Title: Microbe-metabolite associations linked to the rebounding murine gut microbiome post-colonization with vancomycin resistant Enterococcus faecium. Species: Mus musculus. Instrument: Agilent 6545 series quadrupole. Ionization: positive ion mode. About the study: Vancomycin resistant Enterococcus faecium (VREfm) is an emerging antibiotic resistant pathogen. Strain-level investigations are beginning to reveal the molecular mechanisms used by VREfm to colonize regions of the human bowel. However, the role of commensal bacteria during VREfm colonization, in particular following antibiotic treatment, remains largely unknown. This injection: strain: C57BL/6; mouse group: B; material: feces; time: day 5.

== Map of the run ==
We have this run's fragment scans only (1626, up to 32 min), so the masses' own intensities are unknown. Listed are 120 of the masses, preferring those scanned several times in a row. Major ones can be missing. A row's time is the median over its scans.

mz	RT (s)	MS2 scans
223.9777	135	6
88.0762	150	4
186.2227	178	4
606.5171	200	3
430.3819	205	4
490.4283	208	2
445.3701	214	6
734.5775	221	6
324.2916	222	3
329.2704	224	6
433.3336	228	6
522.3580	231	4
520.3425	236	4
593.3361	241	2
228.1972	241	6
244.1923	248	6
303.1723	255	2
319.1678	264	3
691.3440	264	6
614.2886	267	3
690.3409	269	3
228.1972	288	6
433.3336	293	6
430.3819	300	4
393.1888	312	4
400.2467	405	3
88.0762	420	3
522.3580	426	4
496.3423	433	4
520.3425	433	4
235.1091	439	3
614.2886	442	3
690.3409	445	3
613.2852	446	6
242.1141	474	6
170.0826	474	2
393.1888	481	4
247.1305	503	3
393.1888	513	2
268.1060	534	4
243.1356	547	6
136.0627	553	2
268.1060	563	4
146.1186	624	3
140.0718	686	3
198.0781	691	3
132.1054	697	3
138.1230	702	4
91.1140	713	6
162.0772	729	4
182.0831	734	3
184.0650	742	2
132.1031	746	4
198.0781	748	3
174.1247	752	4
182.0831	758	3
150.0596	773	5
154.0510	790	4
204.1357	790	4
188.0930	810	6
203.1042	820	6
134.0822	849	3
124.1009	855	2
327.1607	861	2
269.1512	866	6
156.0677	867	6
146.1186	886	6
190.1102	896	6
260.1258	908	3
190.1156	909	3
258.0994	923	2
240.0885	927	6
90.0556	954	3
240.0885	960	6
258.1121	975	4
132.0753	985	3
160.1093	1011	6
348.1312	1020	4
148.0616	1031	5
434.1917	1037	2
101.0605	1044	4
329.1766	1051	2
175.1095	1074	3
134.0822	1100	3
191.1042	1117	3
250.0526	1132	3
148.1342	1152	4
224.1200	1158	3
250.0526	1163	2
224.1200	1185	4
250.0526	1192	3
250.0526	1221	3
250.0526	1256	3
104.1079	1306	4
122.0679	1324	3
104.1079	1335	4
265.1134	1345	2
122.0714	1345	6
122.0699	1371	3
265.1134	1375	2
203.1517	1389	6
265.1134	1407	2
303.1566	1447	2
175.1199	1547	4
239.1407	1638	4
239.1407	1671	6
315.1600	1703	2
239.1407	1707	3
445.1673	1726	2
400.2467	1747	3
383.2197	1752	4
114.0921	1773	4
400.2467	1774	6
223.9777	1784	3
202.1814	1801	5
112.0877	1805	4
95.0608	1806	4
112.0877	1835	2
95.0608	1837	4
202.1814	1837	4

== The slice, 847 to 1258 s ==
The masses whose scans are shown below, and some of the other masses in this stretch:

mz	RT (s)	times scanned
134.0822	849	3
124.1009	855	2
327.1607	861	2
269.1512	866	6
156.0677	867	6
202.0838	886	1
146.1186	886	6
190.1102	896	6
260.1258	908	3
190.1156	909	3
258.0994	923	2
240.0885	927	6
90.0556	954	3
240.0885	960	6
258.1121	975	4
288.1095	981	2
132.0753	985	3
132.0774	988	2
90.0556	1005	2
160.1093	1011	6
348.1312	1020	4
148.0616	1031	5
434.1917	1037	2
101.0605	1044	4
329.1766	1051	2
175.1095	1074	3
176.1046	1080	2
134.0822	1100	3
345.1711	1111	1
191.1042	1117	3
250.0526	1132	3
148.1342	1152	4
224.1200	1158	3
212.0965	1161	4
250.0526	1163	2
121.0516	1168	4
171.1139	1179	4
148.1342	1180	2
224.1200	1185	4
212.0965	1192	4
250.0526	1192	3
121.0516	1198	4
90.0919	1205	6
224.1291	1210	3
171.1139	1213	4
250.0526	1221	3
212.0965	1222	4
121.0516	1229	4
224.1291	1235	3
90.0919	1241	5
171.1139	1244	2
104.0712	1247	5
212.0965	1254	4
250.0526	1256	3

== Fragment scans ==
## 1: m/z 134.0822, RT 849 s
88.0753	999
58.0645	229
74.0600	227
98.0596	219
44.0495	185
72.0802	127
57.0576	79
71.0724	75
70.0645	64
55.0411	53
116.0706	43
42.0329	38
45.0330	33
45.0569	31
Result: Tentatively CN(C)C(CO)C(=O)O (C5H11NO3, [M+H]+).
Candidates for C5H11NO3 [M+H]+, with the chance of each: CN(C)C(CO)C(=O)O, p=0.62 | other, p=0.38
Assigned peaks: m/z 116.0706 C5H10NO2+ (loss of H2O) | m/z 98.0596 C5H8NO+ (loss of 2 H2O) | m/z 88.0753 C4H10NO+ (loss of CH2O2) | m/z 74.0600 C3H8NO+ (loss of C2H4O2) | m/z 72.0802 C4H10N+ (loss of CH2O3) | m/z 70.0645 C4H8N+ (loss of CH2O2 + H2O) | m/z 58.0645 C3H8N+ (loss of C2H4O3) | m/z 44.0495 C2H6N+ (loss of C3H6O3)

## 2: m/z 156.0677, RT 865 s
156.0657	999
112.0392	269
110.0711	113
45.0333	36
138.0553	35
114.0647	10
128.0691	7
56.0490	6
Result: Ion C7H10NO3+, likely [M+H]+ of C7H9NO3; structure open.
Assigned peaks: m/z 156.0657 C7H10NO3+ precursor | m/z 138.0553 C7H8NO2+ (loss of H2O) | m/z 112.0392 C5H6NO2+ (loss of C2H4O) | m/z 45.0333 C2H5O+

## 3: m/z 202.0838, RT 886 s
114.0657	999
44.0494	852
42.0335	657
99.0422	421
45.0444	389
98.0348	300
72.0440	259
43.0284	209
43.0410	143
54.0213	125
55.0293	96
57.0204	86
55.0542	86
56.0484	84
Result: Best ion formula, uncertain: C7H12N3O4+.
Assigned peaks: m/z 114.0657 C4H8N3O+ (loss of C3H4O3) | m/z 98.0348 C3H4N3O+ | m/z 72.0440 C3H6NO+ | m/z 56.0484 C3H6N+ | m/z 55.0542 C4H7+ | m/z 55.0293 C2H3N2+ | m/z 44.0494 C2H6N+ | m/z 42.0335 C2H4N+

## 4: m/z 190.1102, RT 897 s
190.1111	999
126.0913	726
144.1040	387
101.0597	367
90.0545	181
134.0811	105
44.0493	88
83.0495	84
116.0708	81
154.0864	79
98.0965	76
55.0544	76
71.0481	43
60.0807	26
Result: Losses from the precursor: CH2O2 to 144.1040. By mass alone: 98.0965 C6H12N+, 55.0544 C4H7+, 44.0493 C2H6N+.

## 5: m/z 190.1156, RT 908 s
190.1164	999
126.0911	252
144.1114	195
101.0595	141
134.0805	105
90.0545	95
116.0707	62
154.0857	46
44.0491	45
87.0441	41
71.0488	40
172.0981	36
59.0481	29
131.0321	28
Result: Unknown.

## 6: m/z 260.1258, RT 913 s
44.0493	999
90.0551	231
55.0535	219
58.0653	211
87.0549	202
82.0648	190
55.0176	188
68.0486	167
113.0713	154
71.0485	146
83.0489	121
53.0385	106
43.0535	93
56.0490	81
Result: Composition C10H18N3O5+; not identified further. A better scan would help confirm this.
Assigned peaks: m/z 113.0713 C5H9N2O+ | m/z 90.0551 C3H8NO2+ | m/z 87.0549 C3H7N2O+ | m/z 83.0489 C5H7O+ | m/z 82.0648 C5H8N+ | m/z 71.0485 C4H7O+ | m/z 68.0486 C4H6N+ | m/z 58.0653 C3H8N+ | m/z 56.0490 C3H6N+ | m/z 55.0535 C4H7+ | m/z 55.0176 C3H3O+ | m/z 53.0385 C4H5+ | m/z 44.0493 C2H6N+ | m/z 43.0535 C3H7+

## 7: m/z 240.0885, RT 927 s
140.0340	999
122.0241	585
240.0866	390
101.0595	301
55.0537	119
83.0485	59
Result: Ion C11H14NO5+, likely [M+H]+ of C11H13NO5; structure open.
Assigned peaks: m/z 240.0866 C11H14NO5+ precursor | m/z 140.0340 C6H6NO3+ | m/z 122.0241 C6H4NO2+ | m/z 101.0595 C5H9O2+ | m/z 83.0485 C5H7O+ | m/z 55.0537 C4H7+

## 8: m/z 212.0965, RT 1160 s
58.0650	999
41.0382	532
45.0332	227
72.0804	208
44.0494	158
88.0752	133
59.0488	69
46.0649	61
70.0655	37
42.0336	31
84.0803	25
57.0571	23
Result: Composition C7H18NO4S+; not identified further.
Assigned peaks: m/z 88.0752 C4H10NO+ | m/z 72.0804 C4H10N+ | m/z 59.0488 C3H7O+ | m/z 58.0650 C3H8N+ | m/z 46.0649 C2H8N+ | m/z 45.0332 C2H5O+ | m/z 44.0494 C2H6N+ | m/z 41.0382 C3H5+

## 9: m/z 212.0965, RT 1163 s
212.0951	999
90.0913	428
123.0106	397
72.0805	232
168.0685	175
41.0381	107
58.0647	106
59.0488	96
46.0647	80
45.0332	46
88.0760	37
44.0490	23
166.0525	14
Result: Composition C7H18NO4S+; not identified further.
Assigned peaks: m/z 212.0951 C7H18NO4S+ precursor | m/z 168.0685 C5H14NO3S+ (loss of C2H4O) | m/z 123.0106 C3H7O3S+ (loss of C4H11NO) | m/z 90.0913 C4H12NO+ | m/z 88.0760 C4H10NO+ | m/z 72.0805 C4H10N+ | m/z 59.0488 C3H7O+ | m/z 58.0647 C3H8N+ | m/z 46.0647 C2H8N+ | m/z 45.0332 C2H5O+ | m/z 44.0490 C2H6N+ | m/z 41.0381 C3H5+

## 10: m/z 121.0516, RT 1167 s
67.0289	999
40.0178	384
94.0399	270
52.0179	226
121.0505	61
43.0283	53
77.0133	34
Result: Putatively Purine (C5H4N4, [M+H]+): c1ncc2nc[nH]c2n1.
Assigned peaks: m/z 121.0505 C5H5N4+ precursor | m/z 94.0399 C4H4N3+ (loss of HCN) | m/z 67.0289 C3H3N2+ (loss of C2H2N2) | m/z 52.0179 C3H2N+ (loss of C2H3N3) | m/z 40.0178 C2H2N+ (loss of C3H3N3)

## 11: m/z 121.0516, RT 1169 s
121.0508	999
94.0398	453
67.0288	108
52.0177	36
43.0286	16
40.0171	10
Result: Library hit: Purine; C5H4N4; [M+H]+; c1ncc2nc[nH]c2n1.
Assigned peaks: m/z 121.0508 C5H5N4+ precursor | m/z 94.0398 C4H4N3+ (loss of HCN) | m/z 67.0288 C3H3N2+ (loss of C2H2N2) | m/z 52.0177 C3H2N+ (loss of C2H3N3)

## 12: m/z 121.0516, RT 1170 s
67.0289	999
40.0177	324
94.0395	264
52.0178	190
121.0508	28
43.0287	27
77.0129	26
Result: Putatively Purine (C5H4N4, [M+H]+): c1ncc2nc[nH]c2n1.
Assigned peaks: m/z 121.0508 C5H5N4+ precursor | m/z 94.0395 C4H4N3+ (loss of HCN) | m/z 67.0289 C3H3N2+ (loss of C2H2N2) | m/z 52.0178 C3H2N+ (loss of C2H3N3) | m/z 40.0177 C2H2N+ (loss of C3H3N3)

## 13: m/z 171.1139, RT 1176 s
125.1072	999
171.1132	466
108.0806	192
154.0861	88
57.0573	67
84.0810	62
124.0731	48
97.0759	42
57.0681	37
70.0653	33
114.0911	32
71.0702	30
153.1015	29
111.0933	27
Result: Ion C8H15N2O2+, likely [M+H]+ of C8H14N2O2; structure open.
Assigned peaks: m/z 171.1132 C8H15N2O2+ precursor | m/z 154.0861 C8H12NO2+ (loss of NH3) | m/z 125.1072 C7H13N2+ (loss of CH2O2) | m/z 108.0806 C7H10N+ (loss of CH5NO2) | m/z 97.0759 C5H9N2+ (loss of C3H6O2) | m/z 84.0810 C5H10N+ (loss of C3H5NO2)

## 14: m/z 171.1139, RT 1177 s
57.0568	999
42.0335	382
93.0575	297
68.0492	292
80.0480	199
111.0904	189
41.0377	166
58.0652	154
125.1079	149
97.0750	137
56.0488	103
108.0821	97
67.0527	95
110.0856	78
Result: Ion C8H15N2O2+, likely [M+H]+ of C8H14N2O2; structure open.
Assigned peaks: m/z 125.1079 C7H13N2+ (loss of CH2O2) | m/z 97.0750 C5H9N2+ (loss of C3H6O2) | m/z 93.0575 C6H7N+• | m/z 68.0492 C4H6N+ | m/z 58.0652 C3H8N+ | m/z 56.0488 C3H6N+ | m/z 42.0335 C2H4N+ | m/z 41.0377 C3H5+

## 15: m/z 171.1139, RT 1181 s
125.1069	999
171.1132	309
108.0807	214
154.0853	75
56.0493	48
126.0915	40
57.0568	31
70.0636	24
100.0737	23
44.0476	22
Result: Ion C8H15N2O2+, likely [M+H]+ of C8H14N2O2; structure open.
Assigned peaks: m/z 171.1132 C8H15N2O2+ precursor | m/z 154.0853 C8H12NO2+ (loss of NH3) | m/z 125.1069 C7H13N2+ (loss of CH2O2) | m/z 108.0807 C7H10N+ (loss of CH5NO2) | m/z 56.0493 C3H6N+

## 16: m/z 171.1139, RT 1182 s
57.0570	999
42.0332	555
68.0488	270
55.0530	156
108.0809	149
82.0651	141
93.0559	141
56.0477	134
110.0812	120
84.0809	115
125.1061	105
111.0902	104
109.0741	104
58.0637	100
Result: Ion C8H15N2O2+, likely [M+H]+ of C8H14N2O2; structure open.
Assigned peaks: m/z 108.0809 C7H10N+ (loss of CH5NO2) | m/z 84.0809 C5H10N+ (loss of C3H5NO2) | m/z 82.0651 C5H8N+ (loss of C3H7NO2) | m/z 68.0488 C4H6N+ | m/z 42.0332 C2H4N+

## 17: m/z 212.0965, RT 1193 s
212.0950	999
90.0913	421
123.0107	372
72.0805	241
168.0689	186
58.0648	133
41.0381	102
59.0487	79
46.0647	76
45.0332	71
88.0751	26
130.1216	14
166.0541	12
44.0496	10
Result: Composition C7H18NO4S+; not identified further. Class: Organic sulfonic acids and derivatives.
Assigned peaks: m/z 212.0950 C7H18NO4S+ precursor | m/z 168.0689 C5H14NO3S+ (loss of C2H4O) | m/z 123.0107 C3H7O3S+ (loss of C4H11NO) | m/z 90.0913 C4H12NO+ | m/z 88.0751 C4H10NO+ | m/z 72.0805 C4H10N+ | m/z 59.0487 C3H7O+ | m/z 58.0648 C3H8N+ | m/z 46.0647 C2H8N+ | m/z 45.0332 C2H5O+ | m/z 41.0381 C3H5+

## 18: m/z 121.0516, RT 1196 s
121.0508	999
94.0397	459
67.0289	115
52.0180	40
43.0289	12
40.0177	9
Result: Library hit: Purine; C5H4N4; [M+H]+; c1ncc2nc[nH]c2n1. No standard was run, so an isomer is possible.
Assigned peaks: m/z 121.0508 C5H5N4+ precursor | m/z 94.0397 C4H4N3+ (loss of HCN) | m/z 67.0289 C3H3N2+ (loss of C2H2N2) | m/z 52.0180 C3H2N+ (loss of C2H3N3) | m/z 40.0177 C2H2N+ (loss of C3H3N3)

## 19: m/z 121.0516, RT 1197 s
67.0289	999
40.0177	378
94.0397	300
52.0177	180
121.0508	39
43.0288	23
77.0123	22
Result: C5H4N4, seen as [M+H]+. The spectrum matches Purine, c1ncc2nc[nH]c2n1 (MSI level 2).
Assigned peaks: m/z 121.0508 C5H5N4+ precursor | m/z 94.0397 C4H4N3+ (loss of HCN) | m/z 67.0289 C3H3N2+ (loss of C2H2N2) | m/z 52.0177 C3H2N+ (loss of C2H3N3) | m/z 40.0177 C2H2N+ (loss of C3H3N3)

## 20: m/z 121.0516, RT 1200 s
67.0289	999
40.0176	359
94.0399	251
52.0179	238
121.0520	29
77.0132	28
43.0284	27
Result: C5H4N4, seen as [M+H]+. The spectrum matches Purine, c1ncc2nc[nH]c2n1 (MSI level 2).
Assigned peaks: m/z 121.0520 C5H5N4+ precursor | m/z 94.0399 C4H4N3+ (loss of HCN) | m/z 67.0289 C3H3N2+ (loss of C2H2N2) | m/z 52.0179 C3H2N+ (loss of C2H3N3) | m/z 40.0176 C2H2N+ (loss of C3H3N3)

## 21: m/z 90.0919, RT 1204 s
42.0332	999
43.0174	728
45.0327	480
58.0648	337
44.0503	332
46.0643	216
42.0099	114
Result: Ion C4H12NO+, likely [M+H]+ of C4H11NO; structure open.
Candidates for C4H11NO [M+H]+, with the chance of each: Dimethylethanolamine, CN(C)CCO, p=0.36 | other, p=0.64
Assigned peaks: m/z 58.0648 C3H8N+ (loss of CH4O) | m/z 46.0643 C2H8N+ (loss of C2H4O) | m/z 45.0327 C2H5O+ (loss of C2H7N) | m/z 44.0503 C2H6N+ (loss of C2H6O) | m/z 43.0174 C2H3O+ | m/z 42.0332 C2H4N+

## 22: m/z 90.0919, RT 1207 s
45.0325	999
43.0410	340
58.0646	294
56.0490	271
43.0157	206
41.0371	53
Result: Ion C4H12NO+, likely [M+H]+ of C4H11NO; structure open.
Candidates for C4H11NO [M+H]+, with the chance of each: 3-Methoxypropylamine, COCCCN, p=0.16 | 2-methoxy-N-methylethanamine, CNCCOC, p=0.06 | 2-Amino-2-methylpropan-1-ol, CC(C)(N)CO, p=0.04 | other, p=0.74
Assigned peaks: m/z 58.0646 C3H8N+ (loss of CH4O) | m/z 56.0490 C3H6N+ | m/z 45.0325 C2H5O+ (loss of C2H7N)

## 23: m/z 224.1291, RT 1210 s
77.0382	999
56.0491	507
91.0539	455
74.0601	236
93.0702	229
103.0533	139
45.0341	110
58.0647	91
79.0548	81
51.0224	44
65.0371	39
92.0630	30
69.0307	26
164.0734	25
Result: Composition C12H18NO3+; not identified further.
Assigned peaks: m/z 103.0533 C8H7+ | m/z 93.0702 C7H9+ | m/z 91.0539 C7H7+ | m/z 79.0548 C6H7+ | m/z 77.0382 C6H5+ | m/z 74.0601 C3H8NO+ | m/z 58.0647 C3H8N+ | m/z 56.0491 C3H6N+ | m/z 51.0224 C4H3+ | m/z 45.0341 C2H5O+

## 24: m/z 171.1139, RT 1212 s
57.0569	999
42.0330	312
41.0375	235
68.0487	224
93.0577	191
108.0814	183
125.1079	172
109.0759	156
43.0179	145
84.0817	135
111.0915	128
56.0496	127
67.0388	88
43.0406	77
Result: Ion C8H15N2O2+, likely [M+H]+ of C8H14N2O2; structure open.
Assigned peaks: m/z 125.1079 C7H13N2+ (loss of CH2O2) | m/z 111.0915 C6H11N2+ (loss of C2H4O2) | m/z 109.0759 C6H9N2+ (loss of C2H6O2) | m/z 108.0814 C7H10N+ (loss of CH5NO2) | m/z 93.0577 C6H7N+• | m/z 68.0487 C4H6N+ | m/z 56.0496 C3H6N+ | m/z 43.0179 C2H3O+ | m/z 42.0330 C2H4N+

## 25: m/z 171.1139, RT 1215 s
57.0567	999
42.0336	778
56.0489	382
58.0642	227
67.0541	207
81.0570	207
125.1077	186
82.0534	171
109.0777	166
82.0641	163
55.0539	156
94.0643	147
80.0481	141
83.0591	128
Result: Ion C8H15N2O2+, likely [M+H]+ of C8H14N2O2; structure open.
Assigned peaks: m/z 125.1077 C7H13N2+ (loss of CH2O2) | m/z 94.0643 C6H8N+ (loss of C2H7NO2) | m/z 82.0641 C5H8N+ (loss of C3H7NO2) | m/z 67.0541 C5H7+ | m/z 58.0642 C3H8N+ | m/z 56.0489 C3H6N+ | m/z 55.0539 C4H7+ | m/z 42.0336 C2H4N+

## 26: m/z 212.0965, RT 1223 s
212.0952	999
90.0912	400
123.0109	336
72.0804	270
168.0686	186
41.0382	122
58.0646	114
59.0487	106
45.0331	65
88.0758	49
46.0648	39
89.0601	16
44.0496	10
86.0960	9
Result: Composition C7H18NO4S+; not identified further. Class: Organic sulfonic acids and derivatives.
Assigned peaks: m/z 212.0952 C7H18NO4S+ precursor | m/z 168.0686 C5H14NO3S+ (loss of C2H4O) | m/z 123.0109 C3H7O3S+ (loss of C4H11NO) | m/z 90.0912 C4H12NO+ | m/z 88.0758 C4H10NO+ | m/z 72.0804 C4H10N+ | m/z 59.0487 C3H7O+ | m/z 58.0646 C3H8N+ | m/z 46.0648 C2H8N+ | m/z 45.0331 C2H5O+ | m/z 41.0382 C3H5+

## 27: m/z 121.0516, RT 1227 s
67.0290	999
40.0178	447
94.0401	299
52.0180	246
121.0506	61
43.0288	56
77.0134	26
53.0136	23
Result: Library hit: Purine; C5H4N4; [M+H]+; c1ncc2nc[nH]c2n1.
Assigned peaks: m/z 121.0506 C5H5N4+ precursor | m/z 94.0401 C4H4N3+ (loss of HCN) | m/z 67.0290 C3H3N2+ (loss of C2H2N2) | m/z 52.0180 C3H2N+ (loss of C2H3N3) | m/z 40.0178 C2H2N+ (loss of C3H3N3)

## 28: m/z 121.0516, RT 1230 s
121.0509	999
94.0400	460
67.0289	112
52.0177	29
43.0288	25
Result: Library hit: Purine; C5H4N4; [M+H]+; c1ncc2nc[nH]c2n1.
Assigned peaks: m/z 121.0509 C5H5N4+ precursor | m/z 94.0400 C4H4N3+ (loss of HCN) | m/z 67.0289 C3H3N2+ (loss of C2H2N2) | m/z 52.0177 C3H2N+ (loss of C2H3N3)

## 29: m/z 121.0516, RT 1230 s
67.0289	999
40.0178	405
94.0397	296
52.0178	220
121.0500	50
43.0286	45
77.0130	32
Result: Neutral formula C5H4N4 ([M+H]+); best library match Purine, SMILES c1ncc2nc[nH]c2n1. Regioisomers cannot be ruled out by MS2.
Assigned peaks: m/z 121.0500 C5H5N4+ precursor | m/z 94.0397 C4H4N3+ (loss of HCN) | m/z 67.0289 C3H3N2+ (loss of C2H2N2) | m/z 52.0178 C3H2N+ (loss of C2H3N3) | m/z 40.0178 C2H2N+ (loss of C3H3N3)

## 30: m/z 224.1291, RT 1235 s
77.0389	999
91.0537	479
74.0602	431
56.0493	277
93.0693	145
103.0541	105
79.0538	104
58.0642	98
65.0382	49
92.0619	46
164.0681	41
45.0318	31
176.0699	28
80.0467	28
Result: Composition C12H18NO3+; not identified further.
Assigned peaks: m/z 103.0541 C8H7+ | m/z 93.0693 C7H9+ | m/z 91.0537 C7H7+ | m/z 79.0538 C6H7+ | m/z 77.0389 C6H5+ | m/z 74.0602 C3H8NO+ | m/z 65.0382 C5H5+ | m/z 58.0642 C3H8N+ | m/z 56.0493 C3H6N+

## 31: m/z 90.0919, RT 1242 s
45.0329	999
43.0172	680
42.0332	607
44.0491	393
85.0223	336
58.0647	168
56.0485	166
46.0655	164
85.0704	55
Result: Ion C4H12NO+, likely [M+H]+ of C4H11NO; structure open.
Candidates for C4H11NO [M+H]+, with the chance of each: Dimethylethanolamine, CN(C)CCO, p=0.36 | other, p=0.64
Assigned peaks: m/z 58.0647 C3H8N+ (loss of CH4O) | m/z 56.0485 C3H6N+ | m/z 46.0655 C2H8N+ (loss of C2H4O) | m/z 45.0329 C2H5O+ (loss of C2H7N) | m/z 44.0491 C2H6N+ (loss of C2H6O) | m/z 43.0172 C2H3O+ | m/z 42.0332 C2H4N+

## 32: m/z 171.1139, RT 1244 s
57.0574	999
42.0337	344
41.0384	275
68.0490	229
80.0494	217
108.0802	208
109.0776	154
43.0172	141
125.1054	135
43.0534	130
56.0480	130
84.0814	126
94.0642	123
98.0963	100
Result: Ion C8H15N2O2+, likely [M+H]+ of C8H14N2O2; structure open.
Assigned peaks: m/z 108.0802 C7H10N+ (loss of CH5NO2) | m/z 98.0963 C6H12N+ (loss of C2H3NO2) | m/z 94.0642 C6H8N+ (loss of C2H7NO2) | m/z 84.0814 C5H10N+ (loss of C3H5NO2) | m/z 80.0494 C5H6N+ (loss of C3H9NO2) | m/z 68.0490 C4H6N+ | m/z 43.0534 C3H7+ | m/z 43.0172 C2H3O+ | m/z 42.0337 C2H4N+ | m/z 41.0384 C3H5+

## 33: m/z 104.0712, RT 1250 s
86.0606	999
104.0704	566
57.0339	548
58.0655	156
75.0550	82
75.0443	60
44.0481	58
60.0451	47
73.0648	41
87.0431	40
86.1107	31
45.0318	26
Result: 3-aminoisobutanoic acid, C4H9NO2, [M+H]+, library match (level 2). SMILES CC(CN)C(=O)O.
Assigned peaks: m/z 104.0704 C4H10NO2+ precursor | m/z 87.0431 C4H7O2+ (loss of NH3) | m/z 86.0606 C4H8NO+ (loss of H2O) | m/z 75.0443 C3H7O2+ (loss of CH3N) | m/z 57.0339 C3H5O+ (loss of CH5NO)

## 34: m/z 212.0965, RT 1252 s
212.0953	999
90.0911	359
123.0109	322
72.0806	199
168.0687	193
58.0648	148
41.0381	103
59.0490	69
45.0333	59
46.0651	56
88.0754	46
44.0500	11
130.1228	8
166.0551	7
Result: Composition C7H18NO4S+; not identified further.
Assigned peaks: m/z 212.0953 C7H18NO4S+ precursor | m/z 168.0687 C5H14NO3S+ (loss of C2H4O) | m/z 123.0109 C3H7O3S+ (loss of C4H11NO) | m/z 90.0911 C4H12NO+ | m/z 88.0754 C4H10NO+ | m/z 72.0806 C4H10N+ | m/z 59.0490 C3H7O+ | m/z 58.0648 C3H8N+ | m/z 46.0651 C2H8N+ | m/z 45.0333 C2H5O+ | m/z 41.0381 C3H5+

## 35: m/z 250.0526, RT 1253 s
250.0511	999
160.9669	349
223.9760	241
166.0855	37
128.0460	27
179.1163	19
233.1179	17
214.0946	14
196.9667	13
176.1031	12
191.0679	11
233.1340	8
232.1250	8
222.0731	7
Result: Composition C7H17KNO4S+; not identified further. This ion alone may not settle the call.
Assigned peaks: m/z 250.0511 C7H17KNO4S+ precursor | m/z 160.9669 C3H6KO3S+ (loss of C4H11NO)

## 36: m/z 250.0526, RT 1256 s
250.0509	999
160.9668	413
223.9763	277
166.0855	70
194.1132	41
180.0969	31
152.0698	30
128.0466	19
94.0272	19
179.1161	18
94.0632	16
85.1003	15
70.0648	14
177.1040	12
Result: Composition C7H17KNO4S+; not identified further. This ion alone may not settle the call.
Assigned peaks: m/z 250.0509 C7H17KNO4S+ precursor | m/z 160.9668 C3H6KO3S+ (loss of C4H11NO) | m/z 128.0466 C4H11KNO+

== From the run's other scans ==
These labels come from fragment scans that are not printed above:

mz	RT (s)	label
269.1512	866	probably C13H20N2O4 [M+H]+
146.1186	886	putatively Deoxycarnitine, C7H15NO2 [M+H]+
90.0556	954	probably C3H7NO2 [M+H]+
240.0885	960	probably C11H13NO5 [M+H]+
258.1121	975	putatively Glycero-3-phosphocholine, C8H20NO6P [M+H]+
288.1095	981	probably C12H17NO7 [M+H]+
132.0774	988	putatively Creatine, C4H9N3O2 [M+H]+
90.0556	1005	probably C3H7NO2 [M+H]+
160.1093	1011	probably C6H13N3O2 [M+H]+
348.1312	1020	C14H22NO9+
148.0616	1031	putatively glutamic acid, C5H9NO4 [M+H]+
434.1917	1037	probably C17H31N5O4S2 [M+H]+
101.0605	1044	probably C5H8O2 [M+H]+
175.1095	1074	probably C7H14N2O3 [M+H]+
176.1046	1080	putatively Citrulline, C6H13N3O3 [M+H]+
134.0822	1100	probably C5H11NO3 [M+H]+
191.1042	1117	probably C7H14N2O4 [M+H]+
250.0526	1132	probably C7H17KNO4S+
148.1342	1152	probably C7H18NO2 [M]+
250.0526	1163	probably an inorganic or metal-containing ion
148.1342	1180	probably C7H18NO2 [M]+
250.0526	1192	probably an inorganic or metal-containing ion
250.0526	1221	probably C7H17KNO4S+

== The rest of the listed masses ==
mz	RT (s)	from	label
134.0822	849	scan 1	tentatively CN(C)C(CO)C(=O)O, C5H11NO3 [M+H]+
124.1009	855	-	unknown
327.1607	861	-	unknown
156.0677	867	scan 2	probably C7H9NO3 [M+H]+
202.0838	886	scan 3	tentatively C7H12N3O4+
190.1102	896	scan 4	unknown
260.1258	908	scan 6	probably C10H18N3O5+
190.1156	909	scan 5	unknown
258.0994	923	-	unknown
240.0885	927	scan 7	probably C11H13NO5 [M+H]+
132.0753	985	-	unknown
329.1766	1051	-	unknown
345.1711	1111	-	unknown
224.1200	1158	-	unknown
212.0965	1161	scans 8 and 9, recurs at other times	C7H18NO4S+ (perhaps background, or a peak's tail)
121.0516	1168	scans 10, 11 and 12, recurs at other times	putatively Purine, C5H4N4 [M+H]+ (perhaps background, or a peak's tail)
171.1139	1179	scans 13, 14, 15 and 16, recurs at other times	probably C8H14N2O2 [M+H]+ (perhaps background, or a peak's tail)
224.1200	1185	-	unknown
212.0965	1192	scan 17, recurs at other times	C7H18NO4S+ (perhaps background, or a peak's tail)
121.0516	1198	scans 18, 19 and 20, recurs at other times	putatively Purine, C5H4N4 [M+H]+ (perhaps background, or a peak's tail)
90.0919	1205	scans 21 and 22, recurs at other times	probably C4H11NO [M+H]+ (perhaps background, or a peak's tail)
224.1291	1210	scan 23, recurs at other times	C12H18NO3+ (perhaps background, or a peak's tail)
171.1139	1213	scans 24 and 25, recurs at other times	probably C8H14N2O2 [M+H]+ (perhaps background, or a peak's tail)
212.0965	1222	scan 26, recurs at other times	C7H18NO4S+ (perhaps background, or a peak's tail)
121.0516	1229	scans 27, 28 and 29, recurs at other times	putatively Purine, C5H4N4 [M+H]+ (perhaps background, or a peak's tail)
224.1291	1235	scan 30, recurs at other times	C12H18NO3+ (perhaps background, or a peak's tail)
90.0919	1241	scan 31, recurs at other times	probably C4H11NO [M+H]+ (perhaps background, or a peak's tail)
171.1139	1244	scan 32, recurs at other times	probably C8H14N2O2 [M+H]+ (perhaps background, or a peak's tail)
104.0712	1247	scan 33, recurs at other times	putatively 3-aminoisobutanoic acid, C4H9NO2 [M+H]+ (perhaps background, or a peak's tail)
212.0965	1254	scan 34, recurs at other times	C7H18NO4S+ (perhaps background, or a peak's tail)
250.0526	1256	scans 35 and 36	probably C7H17KNO4S+